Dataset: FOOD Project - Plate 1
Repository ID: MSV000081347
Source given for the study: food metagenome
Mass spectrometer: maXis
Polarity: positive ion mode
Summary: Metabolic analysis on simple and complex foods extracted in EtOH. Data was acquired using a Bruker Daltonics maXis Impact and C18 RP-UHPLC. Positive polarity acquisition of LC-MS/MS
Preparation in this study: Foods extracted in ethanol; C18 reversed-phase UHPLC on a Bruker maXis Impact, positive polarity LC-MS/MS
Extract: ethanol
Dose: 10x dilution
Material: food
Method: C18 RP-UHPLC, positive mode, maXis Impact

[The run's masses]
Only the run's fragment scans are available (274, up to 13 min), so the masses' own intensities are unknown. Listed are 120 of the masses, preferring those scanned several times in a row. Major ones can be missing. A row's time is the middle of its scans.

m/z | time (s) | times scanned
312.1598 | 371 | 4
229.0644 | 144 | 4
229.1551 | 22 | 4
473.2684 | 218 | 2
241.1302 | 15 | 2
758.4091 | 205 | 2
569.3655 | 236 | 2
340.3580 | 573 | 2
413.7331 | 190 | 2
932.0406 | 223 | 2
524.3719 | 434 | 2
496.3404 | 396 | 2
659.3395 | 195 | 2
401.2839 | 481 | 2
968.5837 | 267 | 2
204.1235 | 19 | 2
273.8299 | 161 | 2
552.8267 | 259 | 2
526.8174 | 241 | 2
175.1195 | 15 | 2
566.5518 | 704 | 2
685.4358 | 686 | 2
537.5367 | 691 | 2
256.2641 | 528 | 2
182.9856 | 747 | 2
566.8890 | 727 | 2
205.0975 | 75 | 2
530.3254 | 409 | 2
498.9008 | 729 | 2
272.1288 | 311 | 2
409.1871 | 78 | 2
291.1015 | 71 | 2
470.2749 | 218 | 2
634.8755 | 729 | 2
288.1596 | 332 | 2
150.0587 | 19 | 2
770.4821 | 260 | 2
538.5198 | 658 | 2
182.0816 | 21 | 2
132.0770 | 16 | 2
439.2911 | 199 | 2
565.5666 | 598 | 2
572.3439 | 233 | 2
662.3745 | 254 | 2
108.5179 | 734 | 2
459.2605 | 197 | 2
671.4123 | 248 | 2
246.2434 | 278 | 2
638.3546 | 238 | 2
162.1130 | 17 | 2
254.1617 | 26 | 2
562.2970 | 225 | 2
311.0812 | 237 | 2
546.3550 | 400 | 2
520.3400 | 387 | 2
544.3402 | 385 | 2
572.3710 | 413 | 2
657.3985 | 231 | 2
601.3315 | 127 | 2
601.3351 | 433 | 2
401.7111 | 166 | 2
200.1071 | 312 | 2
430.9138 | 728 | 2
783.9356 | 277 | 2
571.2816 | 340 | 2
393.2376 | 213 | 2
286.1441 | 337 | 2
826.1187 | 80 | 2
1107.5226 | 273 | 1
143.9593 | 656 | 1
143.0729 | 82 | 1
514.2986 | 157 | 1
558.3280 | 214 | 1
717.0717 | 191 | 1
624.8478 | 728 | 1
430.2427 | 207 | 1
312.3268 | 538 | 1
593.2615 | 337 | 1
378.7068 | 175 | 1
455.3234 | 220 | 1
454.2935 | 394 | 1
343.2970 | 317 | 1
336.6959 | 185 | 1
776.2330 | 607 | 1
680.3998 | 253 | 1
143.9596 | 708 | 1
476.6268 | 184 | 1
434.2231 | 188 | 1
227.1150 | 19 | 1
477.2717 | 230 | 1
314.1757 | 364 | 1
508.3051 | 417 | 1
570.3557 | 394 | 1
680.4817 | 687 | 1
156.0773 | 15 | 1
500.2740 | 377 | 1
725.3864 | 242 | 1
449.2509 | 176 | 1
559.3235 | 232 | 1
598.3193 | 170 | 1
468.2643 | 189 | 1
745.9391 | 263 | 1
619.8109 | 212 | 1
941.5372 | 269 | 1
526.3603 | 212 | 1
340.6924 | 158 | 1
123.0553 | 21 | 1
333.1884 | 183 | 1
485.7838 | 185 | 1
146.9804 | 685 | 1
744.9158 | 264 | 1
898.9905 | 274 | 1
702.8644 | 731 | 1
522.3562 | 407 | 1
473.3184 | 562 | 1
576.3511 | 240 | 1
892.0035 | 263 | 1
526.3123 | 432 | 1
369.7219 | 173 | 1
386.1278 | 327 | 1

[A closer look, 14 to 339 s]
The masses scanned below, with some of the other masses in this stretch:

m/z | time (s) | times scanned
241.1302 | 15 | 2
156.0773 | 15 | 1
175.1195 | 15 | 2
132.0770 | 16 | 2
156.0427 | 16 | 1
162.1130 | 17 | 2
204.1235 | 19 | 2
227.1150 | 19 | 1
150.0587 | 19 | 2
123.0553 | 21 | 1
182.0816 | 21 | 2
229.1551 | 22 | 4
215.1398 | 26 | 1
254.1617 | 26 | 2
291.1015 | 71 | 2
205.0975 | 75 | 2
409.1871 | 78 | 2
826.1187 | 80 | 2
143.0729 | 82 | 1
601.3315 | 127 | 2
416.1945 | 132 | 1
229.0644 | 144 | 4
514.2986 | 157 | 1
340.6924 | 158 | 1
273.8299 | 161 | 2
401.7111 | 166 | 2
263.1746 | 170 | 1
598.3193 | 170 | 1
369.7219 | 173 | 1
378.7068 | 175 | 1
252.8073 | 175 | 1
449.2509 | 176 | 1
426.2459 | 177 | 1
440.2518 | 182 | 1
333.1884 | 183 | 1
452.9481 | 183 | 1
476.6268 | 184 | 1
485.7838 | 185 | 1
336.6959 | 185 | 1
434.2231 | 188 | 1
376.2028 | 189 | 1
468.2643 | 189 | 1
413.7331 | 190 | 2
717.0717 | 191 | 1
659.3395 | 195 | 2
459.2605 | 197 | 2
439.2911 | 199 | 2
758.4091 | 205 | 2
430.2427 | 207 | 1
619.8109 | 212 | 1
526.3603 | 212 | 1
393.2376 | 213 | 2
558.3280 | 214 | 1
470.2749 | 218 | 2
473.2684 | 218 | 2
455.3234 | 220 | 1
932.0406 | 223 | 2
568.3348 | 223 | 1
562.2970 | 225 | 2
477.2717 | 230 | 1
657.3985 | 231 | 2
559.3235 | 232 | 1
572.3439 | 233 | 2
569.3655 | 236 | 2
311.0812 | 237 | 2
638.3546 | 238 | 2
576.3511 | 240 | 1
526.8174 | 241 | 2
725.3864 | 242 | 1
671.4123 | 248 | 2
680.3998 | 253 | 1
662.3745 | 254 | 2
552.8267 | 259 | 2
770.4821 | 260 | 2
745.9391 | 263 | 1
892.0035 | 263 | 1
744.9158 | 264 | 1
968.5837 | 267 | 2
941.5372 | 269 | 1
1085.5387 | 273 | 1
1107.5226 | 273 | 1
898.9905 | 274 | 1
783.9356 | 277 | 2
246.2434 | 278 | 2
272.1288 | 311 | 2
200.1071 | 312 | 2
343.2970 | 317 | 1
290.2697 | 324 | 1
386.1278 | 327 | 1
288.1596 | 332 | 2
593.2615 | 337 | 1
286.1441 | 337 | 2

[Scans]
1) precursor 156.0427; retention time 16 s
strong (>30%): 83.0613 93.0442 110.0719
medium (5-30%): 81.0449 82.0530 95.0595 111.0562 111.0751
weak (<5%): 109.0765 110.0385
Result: Small ions: 93.0442 C5H5N2+.

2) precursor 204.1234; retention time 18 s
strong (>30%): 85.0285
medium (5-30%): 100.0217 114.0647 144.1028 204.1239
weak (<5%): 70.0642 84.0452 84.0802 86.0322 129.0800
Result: Ion formula probably C9H18NO4+. This spectrum alone may not be enough to confirm it. Estimated probability 0.78.
Peak assignments:
  204.1239 = C9H18NO4+ (precursor)
  144.1028 = C7H14NO2+ (C2H4O2 lost)
  85.0285 = C4H5O2+ (C5H13NO2 lost)
  84.0802 = C5H10N+ (C4H8O4 lost)

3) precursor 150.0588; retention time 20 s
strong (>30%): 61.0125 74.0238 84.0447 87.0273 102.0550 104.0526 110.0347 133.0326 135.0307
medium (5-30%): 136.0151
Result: Composition C5H12NO2S+; not identified further. Estimated probability 1.00.
Peak assignments:
  133.0326 = C5H9O2S+ (NH3 lost)
  104.0526 = C4H10NS+ (CH2O2 lost)
  102.0550 = C4H8NO2+ (CH4S lost)
  87.0273 = C4H7S+ (CH5NO2 lost)
  84.0447 = C4H6NO+
  74.0238 = C2H4NO2+ (C3H8S lost)

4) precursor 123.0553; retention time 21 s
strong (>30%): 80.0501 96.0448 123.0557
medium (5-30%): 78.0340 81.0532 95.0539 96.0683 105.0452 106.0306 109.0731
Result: [M+H]+ of C6H6N2O, probably Nicotinamide, NC(=O)c1cccnc1. Estimated probability 0.89. Likely class: Pyridines and derivatives.
Structure candidates for C6H6N2O [M+H]+, most likely first:
  Nicotinamide, NC(=O)c1cccnc1, p=0.89
  other, p=0.11
Peak assignments:
  123.0557 = C6H7N2O+ (precursor)
  105.0452 = C6H5N2+ (H2O lost)
  96.0448 = C5H6NO+ (HCN lost)
  80.0501 = C5H6N+ (HNCO lost)
  78.0340 = C5H4N+ (CH3NO lost)

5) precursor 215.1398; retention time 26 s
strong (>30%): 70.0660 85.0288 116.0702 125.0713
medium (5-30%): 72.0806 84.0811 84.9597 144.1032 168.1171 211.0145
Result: C10H19N2O3+; most likely C10H18N2O3 as [M+H]+. No structure assigned. Estimated probability 0.80. Likely class: Carboxylic acids and derivatives.
Peak assignments:
  125.0713 = C6H9N2O+ (C4H10O2 lost)
  116.0702 = C5H10NO2+ (C5H9NO lost)
  85.0288 = C4H5O2+ (C6H14N2O lost)
  84.0811 = C5H10N+ (C5H9NO3 lost)
  72.0806 = C4H10N+ (C6H9NO3 lost)
  70.0660 = C4H8N+ (C6H11NO3 lost)

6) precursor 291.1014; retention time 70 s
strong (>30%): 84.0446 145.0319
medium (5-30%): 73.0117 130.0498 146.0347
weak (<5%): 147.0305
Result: [M+H]+ of C11H18N2O5S, probably Glutamyl-S-allylcysteine, C=CCSCC(NC(=O)CCC(N)C(=O)O)C(=O)O. Estimated probability 0.83. Likely class: Carboxylic acids and derivatives.
Structure candidates for C11H18N2O5S [M+H]+, most likely first:
  Glutamyl-S-allylcysteine, C=CCSCC(NC(=O)CCC(N)C(=O)O)C(=O)O, p=0.83
  other, p=0.17
Peak assignments:
  145.0319 = C6H9O2S+ from *C(CSCC=C)C(=O)O
  130.0498 = C5H8NO3+ from *C(=O)CCC(N)C(=O)O
  84.0446 = C4H6NO+
  73.0117 = C3H5S+

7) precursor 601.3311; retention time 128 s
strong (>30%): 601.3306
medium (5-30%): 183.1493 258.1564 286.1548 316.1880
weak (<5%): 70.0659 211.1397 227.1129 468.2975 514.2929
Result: C25H45N8O9+; most likely C25H44N8O9 as [M+H]+. No structure assigned. Estimated probability 0.95. Likely class: Polypeptides.
Peak assignments:
  601.3306 = C25H45N8O9+ (precursor)
  468.2975 = C24H36N8O2+•
  286.1548 = C16H20N3O2+
  258.1564 = C10H20N5O3+
  227.1129 = C8H19O7+
  211.1397 = C6H19N4O4+
  183.1493 = C10H19N2O+
  70.0659 = C4H8N+

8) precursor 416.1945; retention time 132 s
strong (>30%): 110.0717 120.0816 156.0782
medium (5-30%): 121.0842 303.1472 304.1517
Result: Small ions: 120.0816 C8H10N+, 110.0717 C5H8N3+.

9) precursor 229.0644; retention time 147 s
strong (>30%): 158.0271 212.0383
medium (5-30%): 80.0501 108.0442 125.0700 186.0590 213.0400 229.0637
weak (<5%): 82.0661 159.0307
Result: C9H13N2O3S+; most likely C9H12N2O3S as [M+H]+. No structure assigned. Estimated probability 0.92.
Peak assignments:
  229.0637 = C9H13N2O3S+ (precursor)
  212.0383 = C9H10NO3S+ (NH3 lost)
  186.0590 = C8H12NO2S+ (HNCO lost)
  158.0271 = C6H8NO2S+ (C3H5NO lost)
  108.0442 = C6H6NO+ (C3H7NO2S lost)
  82.0661 = C5H8N+ (C4H5NO3S lost)
  80.0501 = C5H6N+ (C4H7NO3S lost)

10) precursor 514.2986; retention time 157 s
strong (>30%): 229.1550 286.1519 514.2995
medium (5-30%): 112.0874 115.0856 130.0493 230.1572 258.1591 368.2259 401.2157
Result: C22H40N7O7+; most likely C22H39N7O7 as [M+H]+. No structure assigned. Estimated probability 0.98.
Peak assignments:
  514.2995 = C22H40N7O7+ (precursor)
  401.2157 = C16H29N6O6+ (C6H11NO lost)
  368.2259 = C12H30N7O6+ (C10H10O lost)
  286.1519 = C11H20N5O4+
  258.1591 = C13H18N6+•
  229.1550 = C11H21N2O3+
  130.0493 = C5H8NO3+
  112.0874 = C5H10N3+

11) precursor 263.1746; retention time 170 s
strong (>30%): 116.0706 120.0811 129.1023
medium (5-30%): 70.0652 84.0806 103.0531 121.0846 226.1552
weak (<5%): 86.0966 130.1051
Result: Small ions: 129.1023 C6H13N2O+, 120.0811 C8H10N+, 116.0706 C5H10NO2+, 84.0806 C5H10N+, 70.0652 C4H8N+. Candidate ion formulas, none certain: C15H23N2O2+, score 0.48.

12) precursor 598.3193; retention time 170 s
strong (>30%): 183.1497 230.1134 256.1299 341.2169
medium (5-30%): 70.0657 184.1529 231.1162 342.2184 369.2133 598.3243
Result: C26H44N7O9+; most likely C26H43N7O9 as [M+H]+. No structure assigned. Estimated probability 0.97. Likely class: Polypeptides.
Structure candidates for C26H43N7O9 [M+H]+, most likely first:
  CCC(C)C(NC(=O)C1CCCN1C(=O)CNC(=O)C(N)C(C)O)C(=O)N1CCCC1C(=O)NC(CC(N)=O)C(=O)O (in silico), p=0.15
  other, p=0.85
Peak assignments:
  598.3243 = C26H44N7O9+ (precursor)
  341.2169 = C15H33O8+
  230.1134 = C9H16N3O4+
  183.1497 = C10H19N2O+
  70.0657 = C4H8N+

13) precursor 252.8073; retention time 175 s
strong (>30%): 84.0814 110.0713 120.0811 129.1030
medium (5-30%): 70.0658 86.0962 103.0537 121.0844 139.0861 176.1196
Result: Unassigned.

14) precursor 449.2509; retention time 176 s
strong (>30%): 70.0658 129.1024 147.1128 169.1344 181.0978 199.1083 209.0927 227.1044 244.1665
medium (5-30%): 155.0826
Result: Small ions: 169.1344 C9H17N2O+, 147.1128 C6H15N2O2+, 129.1024 C6H13N2O+, 70.0658 C4H8N+. Candidate ion formulas, none certain: C21H33N6O5+, score 0.09.

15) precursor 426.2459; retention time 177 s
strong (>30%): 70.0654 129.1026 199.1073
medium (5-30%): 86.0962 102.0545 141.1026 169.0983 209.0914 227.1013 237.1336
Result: Small ions: 141.1026 C7H13N2O+, 129.1026 C6H13N2O+, 102.0545 C4H8NO2+, 86.0962 C5H12N+, 70.0654 C4H8N+.

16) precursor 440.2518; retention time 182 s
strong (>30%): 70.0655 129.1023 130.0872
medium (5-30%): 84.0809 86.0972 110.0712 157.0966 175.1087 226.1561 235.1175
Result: Small ions: 130.0872 C6H12NO2+, 129.1023 C6H13N2O+, 110.0712 C5H8N3+, 86.0972 C5H12N+, 84.0809 C5H10N+, 70.0655 C4H8N+.

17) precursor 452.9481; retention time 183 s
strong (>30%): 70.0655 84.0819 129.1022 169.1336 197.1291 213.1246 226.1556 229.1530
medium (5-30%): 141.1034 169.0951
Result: Small ions: 129.1022 C6H13N2O+, 70.0655 C4H8N+.

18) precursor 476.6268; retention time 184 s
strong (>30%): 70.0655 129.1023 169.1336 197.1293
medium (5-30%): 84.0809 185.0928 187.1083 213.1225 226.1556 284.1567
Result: Small ions: 129.1023 C6H13N2O+, 84.0809 C5H10N+, 70.0655 C4H8N+.

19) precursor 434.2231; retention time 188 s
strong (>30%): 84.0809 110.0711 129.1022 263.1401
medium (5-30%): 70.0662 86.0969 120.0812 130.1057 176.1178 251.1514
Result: Small ions: 120.0812 C8H10N+, 110.0711 C5H8N3+, 86.0969 C5H12N+, 84.0809 C5H10N+.

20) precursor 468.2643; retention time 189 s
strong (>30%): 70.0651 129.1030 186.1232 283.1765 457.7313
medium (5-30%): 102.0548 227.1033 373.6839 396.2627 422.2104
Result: Small ions: 129.1030 C6H13N2O+, 102.0548 C4H8NO2+, 70.0651 C4H8N+.

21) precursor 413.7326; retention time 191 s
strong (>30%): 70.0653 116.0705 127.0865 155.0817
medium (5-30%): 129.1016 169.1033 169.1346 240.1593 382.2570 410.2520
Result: Small ions: 155.0817 C7H11N2O2+, 116.0705 C5H10NO2+, 70.0653 C4H8N+.

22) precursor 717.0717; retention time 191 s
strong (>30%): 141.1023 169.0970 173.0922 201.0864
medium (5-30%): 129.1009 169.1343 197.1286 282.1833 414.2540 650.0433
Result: Small ions: 173.0922 C7H13N2O3+, 169.1343 C9H17N2O+, 141.1023 C7H13N2O+.

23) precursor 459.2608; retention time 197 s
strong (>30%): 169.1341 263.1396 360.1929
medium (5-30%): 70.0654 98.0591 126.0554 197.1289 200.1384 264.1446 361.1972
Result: C24H35N4O5+; most likely C24H34N4O5 as [M+H]+. No structure assigned. Estimated probability 0.91. Likely class: Polypeptides.
Structure candidates for C24H34N4O5 [M+H]+, most likely first:
  CC(C)C(N)C(=O)N1CCCC1C(=O)N1CCCC1C(=O)NC(Cc1ccccc1)C(=O)O (in silico), p=0.19
  other, p=0.81
Peak assignments:
  360.1929 = C19H26N3O4+ (C5H9NO lost)
  263.1396 = C14H19N2O3+ (C10H16N2O2 lost)
  197.1289 = C10H17N2O2+
  169.1341 = C9H17N2O+
  126.0554 = C6H8NO2+
  70.0654 = C4H8N+

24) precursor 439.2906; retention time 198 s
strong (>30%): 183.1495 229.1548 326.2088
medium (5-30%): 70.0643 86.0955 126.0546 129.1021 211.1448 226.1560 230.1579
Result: C22H39N4O5+; most likely C22H38N4O5 as [M+H]+. No structure assigned. Estimated probability 0.97. Likely class: Polypeptides.
Peak assignments:
  326.2088 = C16H28N3O4+ (C6H11NO lost)
  229.1548 = C11H21N2O3+
  226.1560 = C11H20N3O2+
  211.1448 = C11H19N2O2+
  183.1495 = C10H19N2O+
  129.1021 = C6H13N2O+
  126.0546 = C6H8NO2+
  70.0643 = C4H8N+

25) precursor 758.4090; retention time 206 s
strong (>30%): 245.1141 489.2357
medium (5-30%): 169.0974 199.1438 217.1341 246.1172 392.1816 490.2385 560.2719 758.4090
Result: C37H56N7O10+; most likely C37H55N7O10 as [M+H]+. No structure assigned. Estimated probability 0.97. Likely class: Carboxylic acids and derivatives.
Structure candidates for C37H55N7O10 [M+H]+, most likely first:
  CC(NC(=O)C(NC(=O)C(N)C(C)C)C(C)C)C(=O)N1CCCC1C(=O)NC(Cc1ccccc1)C(=O)N1CCCC1C(=O)NC(CCC(=O)O)C(=O)O (in silico), p=0.12
  other, p=0.88
Peak assignments:
  758.4090 = C37H56N7O10+ (precursor)
  560.2719 = C27H38N5O8+ (C10H18N2O2 lost)
  489.2357 = C24H33N4O7+
  392.1816 = C19H26N3O6+
  217.1341 = C13H17N2O+
  199.1438 = C10H19N2O2+
  169.0974 = C8H13N2O2+

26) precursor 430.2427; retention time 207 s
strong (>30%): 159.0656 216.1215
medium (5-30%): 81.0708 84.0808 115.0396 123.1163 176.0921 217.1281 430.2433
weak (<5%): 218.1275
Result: Small ions: 159.0656 C7H11O4+, 123.1163 C9H15+, 115.0396 C5H7O3+, 84.0808 C5H10N+.

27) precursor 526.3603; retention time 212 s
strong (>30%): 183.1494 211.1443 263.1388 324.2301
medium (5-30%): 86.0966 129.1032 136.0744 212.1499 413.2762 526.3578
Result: C26H48N5O6+; most likely C26H47N5O6 as [M+H]+. No structure assigned. Estimated probability 0.98. Likely class: Polypeptides.
Peak assignments:
  526.3578 = C26H48N5O6+ (precursor)
  413.2762 = C20H37N4O5+ (C6H11NO lost)
  263.1388 = C14H19N2O3+
  211.1443 = C11H19N2O2+
  183.1494 = C10H19N2O+
  136.0744 = C6H8N4+•
  129.1032 = C6H13N2O+
  86.0966 = C5H12N+

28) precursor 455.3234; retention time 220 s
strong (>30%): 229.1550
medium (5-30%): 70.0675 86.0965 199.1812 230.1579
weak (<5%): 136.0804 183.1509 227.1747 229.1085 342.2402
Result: C23H43N4O5+; most likely C23H42N4O5 as [M+H]+. No structure assigned. Estimated probability 0.99. Likely class: Polypeptides.
Peak assignments:
  229.1550 = C11H21N2O3+
  199.1812 = C11H23N2O+
  86.0965 = C5H12N+

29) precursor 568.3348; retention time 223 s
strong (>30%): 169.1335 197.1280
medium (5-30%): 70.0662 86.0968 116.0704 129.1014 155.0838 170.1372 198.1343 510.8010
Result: Small ions: 116.0704 C5H10NO2+, 86.0968 C5H12N+.

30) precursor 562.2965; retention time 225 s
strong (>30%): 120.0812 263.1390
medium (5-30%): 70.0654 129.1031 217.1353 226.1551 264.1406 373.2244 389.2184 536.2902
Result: Small ions: 129.1031 C6H13N2O+, 120.0812 C8H10N+, 70.0654 C4H8N+.

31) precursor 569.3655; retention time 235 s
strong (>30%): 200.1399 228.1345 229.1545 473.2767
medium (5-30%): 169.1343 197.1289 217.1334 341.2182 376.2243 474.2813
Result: C27H49N6O7+; most likely C27H48N6O7 as [M+H]+. No structure assigned. Estimated probability 0.87. Likely class: Polypeptides.
Peak assignments:
  473.2767 = C25H37N4O5+
  376.2243 = C20H30N3O4+ (C7H19N3O3 lost)
  341.2182 = C16H29N4O4+
  229.1545 = C11H21N2O3+
  228.1345 = C10H18N3O3+
  217.1334 = C13H17N2O+
  200.1399 = C9H18N3O2+
  197.1289 = C10H17N2O2+
  169.1343 = C9H17N2O+

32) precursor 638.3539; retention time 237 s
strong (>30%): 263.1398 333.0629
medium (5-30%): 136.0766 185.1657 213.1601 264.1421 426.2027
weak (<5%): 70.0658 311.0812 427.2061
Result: C34H48N5O7+; most likely C34H47N5O7 as [M+H]+. No structure assigned. Estimated probability 0.97. Likely class: Polypeptides.
Peak assignments:
  426.2027 = C23H28N3O5+
  333.0629 = C17H9N4O4+
  311.0812 = C20H11N2O2+
  263.1398 = C14H19N2O3+
  213.1601 = C11H21N2O2+
  185.1657 = C10H21N2O+
  136.0766 = C8H10NO+

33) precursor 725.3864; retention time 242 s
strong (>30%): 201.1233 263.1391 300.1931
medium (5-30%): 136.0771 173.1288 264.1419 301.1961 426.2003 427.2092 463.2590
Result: C37H53N6O9+; most likely C37H52N6O9 as [M+H]+. No structure assigned. Estimated probability 0.98. Likely class: Carboxylic acids and derivatives.
Structure candidates for C37H52N6O9 [M+H]+, most likely first:
  CC(C)CC(NC(=O)C(N)CO)C(=O)NC(C(=O)NC(Cc1ccc(O)cc1)C(=O)N1CCCC1C(=O)NC(Cc1ccccc1)C(=O)O)C(C)C (in silico), p=0.10
  other, p=0.90
Peak assignments:
  463.2590 = C28H35N2O4+
  300.1931 = C14H26N3O4+
  263.1391 = C14H19N2O3+
  201.1233 = C9H17N2O3+
  173.1288 = C8H17N2O2+

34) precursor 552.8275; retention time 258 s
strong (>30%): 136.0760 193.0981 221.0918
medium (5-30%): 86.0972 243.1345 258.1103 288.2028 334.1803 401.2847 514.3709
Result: Small ions: 136.0760 C8H10NO+, 86.0972 C5H12N+.

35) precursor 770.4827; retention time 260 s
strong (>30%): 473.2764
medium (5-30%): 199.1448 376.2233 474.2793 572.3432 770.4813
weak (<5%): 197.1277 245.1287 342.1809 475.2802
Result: C40H64N7O8+; most likely C40H63N7O8 as [M+H]+. No structure assigned. Estimated probability 0.96. Likely class: Polypeptides.
Structure candidates for C40H63N7O8 [M+H]+, most likely first:
  CC(C)CC(NC(=O)C(Cc1ccccc1)NC(=O)C1CCCN1C(=O)C1CCCN1C(=O)C(NC(=O)C(NC(=O)C(N)C(C)C)C(C)C)C(C)C)C(=O)O (in silico), p=0.15
  other, p=0.85
Peak assignments:
  770.4813 = C40H64N7O8+ (precursor)
  473.2764 = C25H37N4O5+
  376.2233 = C20H30N3O4+
  199.1448 = C10H19N2O2+

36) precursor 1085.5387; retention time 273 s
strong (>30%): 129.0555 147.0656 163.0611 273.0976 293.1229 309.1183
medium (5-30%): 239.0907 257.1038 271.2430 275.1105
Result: Tentative: Capsianoside ii (C50H84O25, [M+H]+), C=CC(C)(CCC=C(C)CCC=C(C)CCC=C(C)COC1OC(C)C(O)C(OC2OC(COC3OC(C)C(O)C(O)C3O)C(O)C(O)C2O)C1O)OC1OC(CO)C(O)C(O)C1OC1OC(CO)C(O)C(O)C1O, or a close isomer. Class: Lipids and lipid-like molecules > Prenol lipids.
Peak assignments:
  309.1183 = C12H21O9+
  293.1229 = C12H21O8+
  273.0976 = C12H17O7+
  271.2430 = C20H31+
  163.0611 = C6H11O5+
  147.0656 = C6H11O4+
  129.0555 = C6H9O3+

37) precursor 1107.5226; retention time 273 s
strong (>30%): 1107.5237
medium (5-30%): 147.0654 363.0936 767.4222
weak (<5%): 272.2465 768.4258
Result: Appears at about the same time as scan 36, and together they fit one molecule, C50H84O25, as [M+H]+ there and [M+Na]+ here. [M+Na]+ of C50H84O25; a weak lead is Capsianoside ii, C=CC(C)(CCC=C(C)CCC=C(C)CCC=C(C)COC1OC(C)C(O)C(OC2OC(COC3OC(C)C(O)C(O)C3O)C(O)C(O)C2O)C1O)OC1OC(CO)C(O)C(O)C1OC1OC(CO)C(O)C(O)C1O or something close to it. Estimated probability 0.52.
Peak assignments:
  1107.5237 = C50H84NaO25+ (precursor)
  768.4258 = C38H65NaO14+•
  363.0936 = C14H19O11+
  147.0654 = C6H11O4+

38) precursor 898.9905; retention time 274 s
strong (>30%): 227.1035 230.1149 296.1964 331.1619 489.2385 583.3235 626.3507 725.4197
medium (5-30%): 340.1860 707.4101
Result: Unknown.

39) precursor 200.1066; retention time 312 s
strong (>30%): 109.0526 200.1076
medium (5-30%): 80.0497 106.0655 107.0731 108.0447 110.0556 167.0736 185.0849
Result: [M+H]+ of C13H13NO; a weak lead is 3-(4-methylanilino)phenol, Cc1ccc(Nc2cccc(O)c2)cc1 or something close to it. Estimated probability 0.51. Likely class: Benzene and substituted derivatives.
Peak assignments:
  200.1076 = C13H14NO+ (precursor)
  109.0526 = C6H7NO+•
  108.0447 = C6H6NO+ (C7H8 lost)
  107.0731 = C7H9N+•
  106.0655 = C7H8N+ (C6H6O lost)
  80.0497 = C5H6N+ (C8H8O lost)

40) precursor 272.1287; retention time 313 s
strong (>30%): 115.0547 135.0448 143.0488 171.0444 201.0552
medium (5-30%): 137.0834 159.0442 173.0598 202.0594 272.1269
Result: Level 2: Piperyline | C16H17NO3 | [M+H]+ | C1CCCN1C(=O)C=CC=Cc1ccc2c(c1)OCO2. Belongs to Organoheterocyclic compounds > Benzodioxoles.
Peak assignments:
  272.1269 = C16H18NO3+ (precursor)
  201.0552 = C12H9O3+ from *C(=O)C=CC=Cc1ccc2c(c1)OCO2
  173.0598 = C11H9O2+ from *C=CC=Cc1ccc2c(c1)OCO2
  171.0444 = C11H7O2+ (C5H11NO lost)
  159.0442 = C10H7O2+ (C6H11NO lost)
  143.0488 = C10H7O+ (C6H11NO2 lost)
  135.0448 = C8H7O2+ (C8H11NO lost)
  115.0547 = C9H7+ (C7H11NO3 lost)

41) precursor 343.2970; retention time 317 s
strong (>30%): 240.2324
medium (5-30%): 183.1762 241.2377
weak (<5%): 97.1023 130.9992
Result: Composition C19H39N2O3+; not identified further. Estimated probability 1.00. Likely class: Carboxylic acids and derivatives.
Peak assignments:
  240.2324 = C15H30NO+ (C4H9NO2 lost)

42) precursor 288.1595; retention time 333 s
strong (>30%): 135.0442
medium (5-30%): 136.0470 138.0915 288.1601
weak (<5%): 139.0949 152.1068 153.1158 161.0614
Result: C17H21NO3, seen as [M+H]+. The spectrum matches Piperanine, O=C(C=CCCc1ccc2c(c1)OCO2)N1CCCCC1 (MSI level 2). Class: Benzodioxoles.
Peak assignments:
  288.1601 = C17H22NO3+ (precursor)
  152.1068 = C9H14NO+ from *CC=CC(=O)N1CCCCC1
  138.0915 = C8H12NO+ from *C=CC(=O)N1CCCCC1
  135.0442 = C8H7O2+ methylenedioxybenzyl or methoxybenzoyl

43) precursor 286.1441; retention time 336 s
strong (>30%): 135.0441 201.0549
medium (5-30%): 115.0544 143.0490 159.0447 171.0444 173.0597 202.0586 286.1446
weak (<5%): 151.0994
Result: Neutral formula C17H19NO3 ([M+H]+); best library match Piperine, SMILES O=C(C=CC=Cc1ccc2c(c1)OCO2)N1CCCCC1. (Alkaloids and derivatives).
Peak assignments:
  286.1446 = C17H20NO3+ (precursor)
  201.0549 = C12H9O3+ from *C(=O)C=CC=Cc1ccc2c(c1)OCO2
  173.0597 = C11H9O2+ from *C=CC=Cc1ccc2c(c1)OCO2
  171.0444 = C11H7O2+ (C6H13NO lost)
  159.0447 = C10H7O2+ (C7H13NO lost)
  143.0490 = C10H7O+ (C7H13NO2 lost)
  135.0441 = C8H7O2+ (C9H13NO lost)
  115.0544 = C9H7+ (C8H13NO3 lost)

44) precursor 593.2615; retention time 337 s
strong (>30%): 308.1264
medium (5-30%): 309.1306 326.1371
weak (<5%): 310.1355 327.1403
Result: Comes out with scan 43, and together they fit one molecule, C17H19NO3, as [M+H]+ there and [2M+Na]+ here. That would make the ion C34H38N2NaO6+.
Peak assignments:
  326.1371 = C17H21NNaO4+
  308.1264 = C17H19NNaO3+

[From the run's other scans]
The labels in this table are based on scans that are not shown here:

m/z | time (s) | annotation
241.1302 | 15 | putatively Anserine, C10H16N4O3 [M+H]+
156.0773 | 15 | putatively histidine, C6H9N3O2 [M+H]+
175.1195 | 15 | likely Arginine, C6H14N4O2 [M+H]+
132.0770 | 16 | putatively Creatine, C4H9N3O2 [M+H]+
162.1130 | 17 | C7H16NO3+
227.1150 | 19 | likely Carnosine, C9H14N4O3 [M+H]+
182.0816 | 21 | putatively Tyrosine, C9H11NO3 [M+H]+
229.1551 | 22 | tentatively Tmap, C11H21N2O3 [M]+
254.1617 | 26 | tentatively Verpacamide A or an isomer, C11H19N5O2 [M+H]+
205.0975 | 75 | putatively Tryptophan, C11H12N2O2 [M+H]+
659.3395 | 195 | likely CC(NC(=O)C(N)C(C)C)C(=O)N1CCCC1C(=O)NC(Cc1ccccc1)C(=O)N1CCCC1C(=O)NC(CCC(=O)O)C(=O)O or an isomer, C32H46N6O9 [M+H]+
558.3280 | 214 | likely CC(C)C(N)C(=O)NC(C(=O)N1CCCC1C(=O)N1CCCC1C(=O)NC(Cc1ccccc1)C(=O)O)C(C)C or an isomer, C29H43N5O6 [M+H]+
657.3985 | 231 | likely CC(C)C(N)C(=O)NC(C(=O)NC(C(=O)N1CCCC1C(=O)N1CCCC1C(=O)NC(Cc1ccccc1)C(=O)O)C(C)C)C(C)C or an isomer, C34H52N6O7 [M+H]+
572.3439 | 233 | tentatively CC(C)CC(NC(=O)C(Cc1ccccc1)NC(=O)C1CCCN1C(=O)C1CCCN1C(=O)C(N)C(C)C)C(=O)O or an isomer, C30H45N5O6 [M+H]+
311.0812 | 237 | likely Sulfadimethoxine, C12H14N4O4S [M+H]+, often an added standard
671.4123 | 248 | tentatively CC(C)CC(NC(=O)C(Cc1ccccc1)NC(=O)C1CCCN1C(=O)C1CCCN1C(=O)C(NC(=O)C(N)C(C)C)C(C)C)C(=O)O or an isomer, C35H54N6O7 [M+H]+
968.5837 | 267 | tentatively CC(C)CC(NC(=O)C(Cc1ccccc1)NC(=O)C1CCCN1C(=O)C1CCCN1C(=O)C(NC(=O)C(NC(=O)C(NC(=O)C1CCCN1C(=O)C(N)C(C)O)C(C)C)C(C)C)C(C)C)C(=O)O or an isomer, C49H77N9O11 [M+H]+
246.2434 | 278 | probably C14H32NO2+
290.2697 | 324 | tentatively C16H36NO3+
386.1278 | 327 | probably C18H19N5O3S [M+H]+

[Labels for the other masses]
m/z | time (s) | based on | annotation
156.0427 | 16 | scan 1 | unknown
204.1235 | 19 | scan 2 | tentatively C9H18NO4+
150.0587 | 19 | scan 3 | C5H12NO2S+
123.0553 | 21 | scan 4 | likely Nicotinamide, C6H6N2O [M+H]+
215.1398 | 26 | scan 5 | probably C10H18N2O3 [M+H]+
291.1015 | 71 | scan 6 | likely Glutamyl-S-allylcysteine, C11H18N2O5S [M+H]+
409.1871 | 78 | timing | probably [2M+H]+ of the molecule that gives 205.0975 (putatively Tryptophan)
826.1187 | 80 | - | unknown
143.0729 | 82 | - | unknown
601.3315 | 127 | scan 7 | probably C25H44N8O9 [M+H]+
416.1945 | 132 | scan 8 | unknown
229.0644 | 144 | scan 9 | probably C9H12N2O3S [M+H]+
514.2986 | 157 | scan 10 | probably C22H39N7O7 [M+H]+
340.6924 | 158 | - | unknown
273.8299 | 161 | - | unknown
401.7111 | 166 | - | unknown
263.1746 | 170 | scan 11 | unknown
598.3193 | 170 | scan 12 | probably C26H43N7O9 [M+H]+
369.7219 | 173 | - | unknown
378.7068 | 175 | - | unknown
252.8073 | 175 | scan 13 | unknown
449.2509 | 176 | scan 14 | unknown
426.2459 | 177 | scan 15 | unknown
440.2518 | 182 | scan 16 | unknown
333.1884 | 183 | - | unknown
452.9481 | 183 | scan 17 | unknown
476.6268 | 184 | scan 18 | unknown
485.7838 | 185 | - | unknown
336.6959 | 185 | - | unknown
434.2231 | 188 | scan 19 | unknown
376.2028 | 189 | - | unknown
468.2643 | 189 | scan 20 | unknown
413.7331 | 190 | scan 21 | unknown
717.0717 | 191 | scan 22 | unknown
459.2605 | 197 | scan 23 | probably C24H34N4O5 [M+H]+
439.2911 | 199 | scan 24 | probably C22H38N4O5 [M+H]+
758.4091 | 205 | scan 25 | probably C37H55N7O10 [M+H]+
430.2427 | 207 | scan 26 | unknown
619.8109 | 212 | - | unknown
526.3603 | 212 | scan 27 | probably C26H47N5O6 [M+H]+
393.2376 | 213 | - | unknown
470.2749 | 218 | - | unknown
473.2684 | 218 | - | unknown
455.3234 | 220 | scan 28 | probably C23H42N4O5 [M+H]+
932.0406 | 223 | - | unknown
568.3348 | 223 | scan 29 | unknown
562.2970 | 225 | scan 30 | unknown
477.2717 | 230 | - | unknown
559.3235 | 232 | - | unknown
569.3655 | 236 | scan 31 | probably C27H48N6O7 [M+H]+
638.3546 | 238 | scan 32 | probably C34H47N5O7 [M+H]+
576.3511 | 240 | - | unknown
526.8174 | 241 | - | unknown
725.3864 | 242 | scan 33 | probably C37H52N6O9 [M+H]+
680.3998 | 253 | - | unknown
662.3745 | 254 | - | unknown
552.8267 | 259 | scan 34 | unknown
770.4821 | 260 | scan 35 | probably C40H63N7O8 [M+H]+
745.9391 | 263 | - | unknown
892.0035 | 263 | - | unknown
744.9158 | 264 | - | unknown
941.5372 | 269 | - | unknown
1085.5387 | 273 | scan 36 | tentatively Capsianoside ii or an isomer, C50H84O25 [M+H]+
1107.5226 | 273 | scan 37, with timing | probably [M+Na]+ of the molecule that gives 1085.5387 (tentatively Capsianoside ii or an isomer)
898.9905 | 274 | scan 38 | unknown
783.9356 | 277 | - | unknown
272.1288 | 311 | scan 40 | putatively Piperyline, C16H17NO3 [M+H]+
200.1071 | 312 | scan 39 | tentatively 3-(4-methylanilino)phenol or an isomer, C13H13NO [M+H]+
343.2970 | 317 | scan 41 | C19H39N2O3+
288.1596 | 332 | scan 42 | putatively Piperanine, C17H21NO3 [M+H]+
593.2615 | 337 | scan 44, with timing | probably [2M+Na]+ of the molecule that gives 286.1441 (putatively Piperine)
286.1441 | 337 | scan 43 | putatively Piperine, C17H19NO3 [M+H]+

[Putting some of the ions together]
- At 75 s, 2 masses probably come from one molecule, putatively Tryptophan (C11H12N2O2): 205.0975 [M+H]+ and 409.1871 [2M+H]+.
- At 273 s, 2 masses probably come from one molecule, tentatively Capsianoside ii or an isomer (C50H84O25): 1085.5387 [M+H]+ and 1107.5226 [M+Na]+.
- At 337 s, 2 masses probably come from one molecule, putatively Piperine (C17H19NO3): 286.1441 [M+H]+ and 593.2615 [2M+Na]+.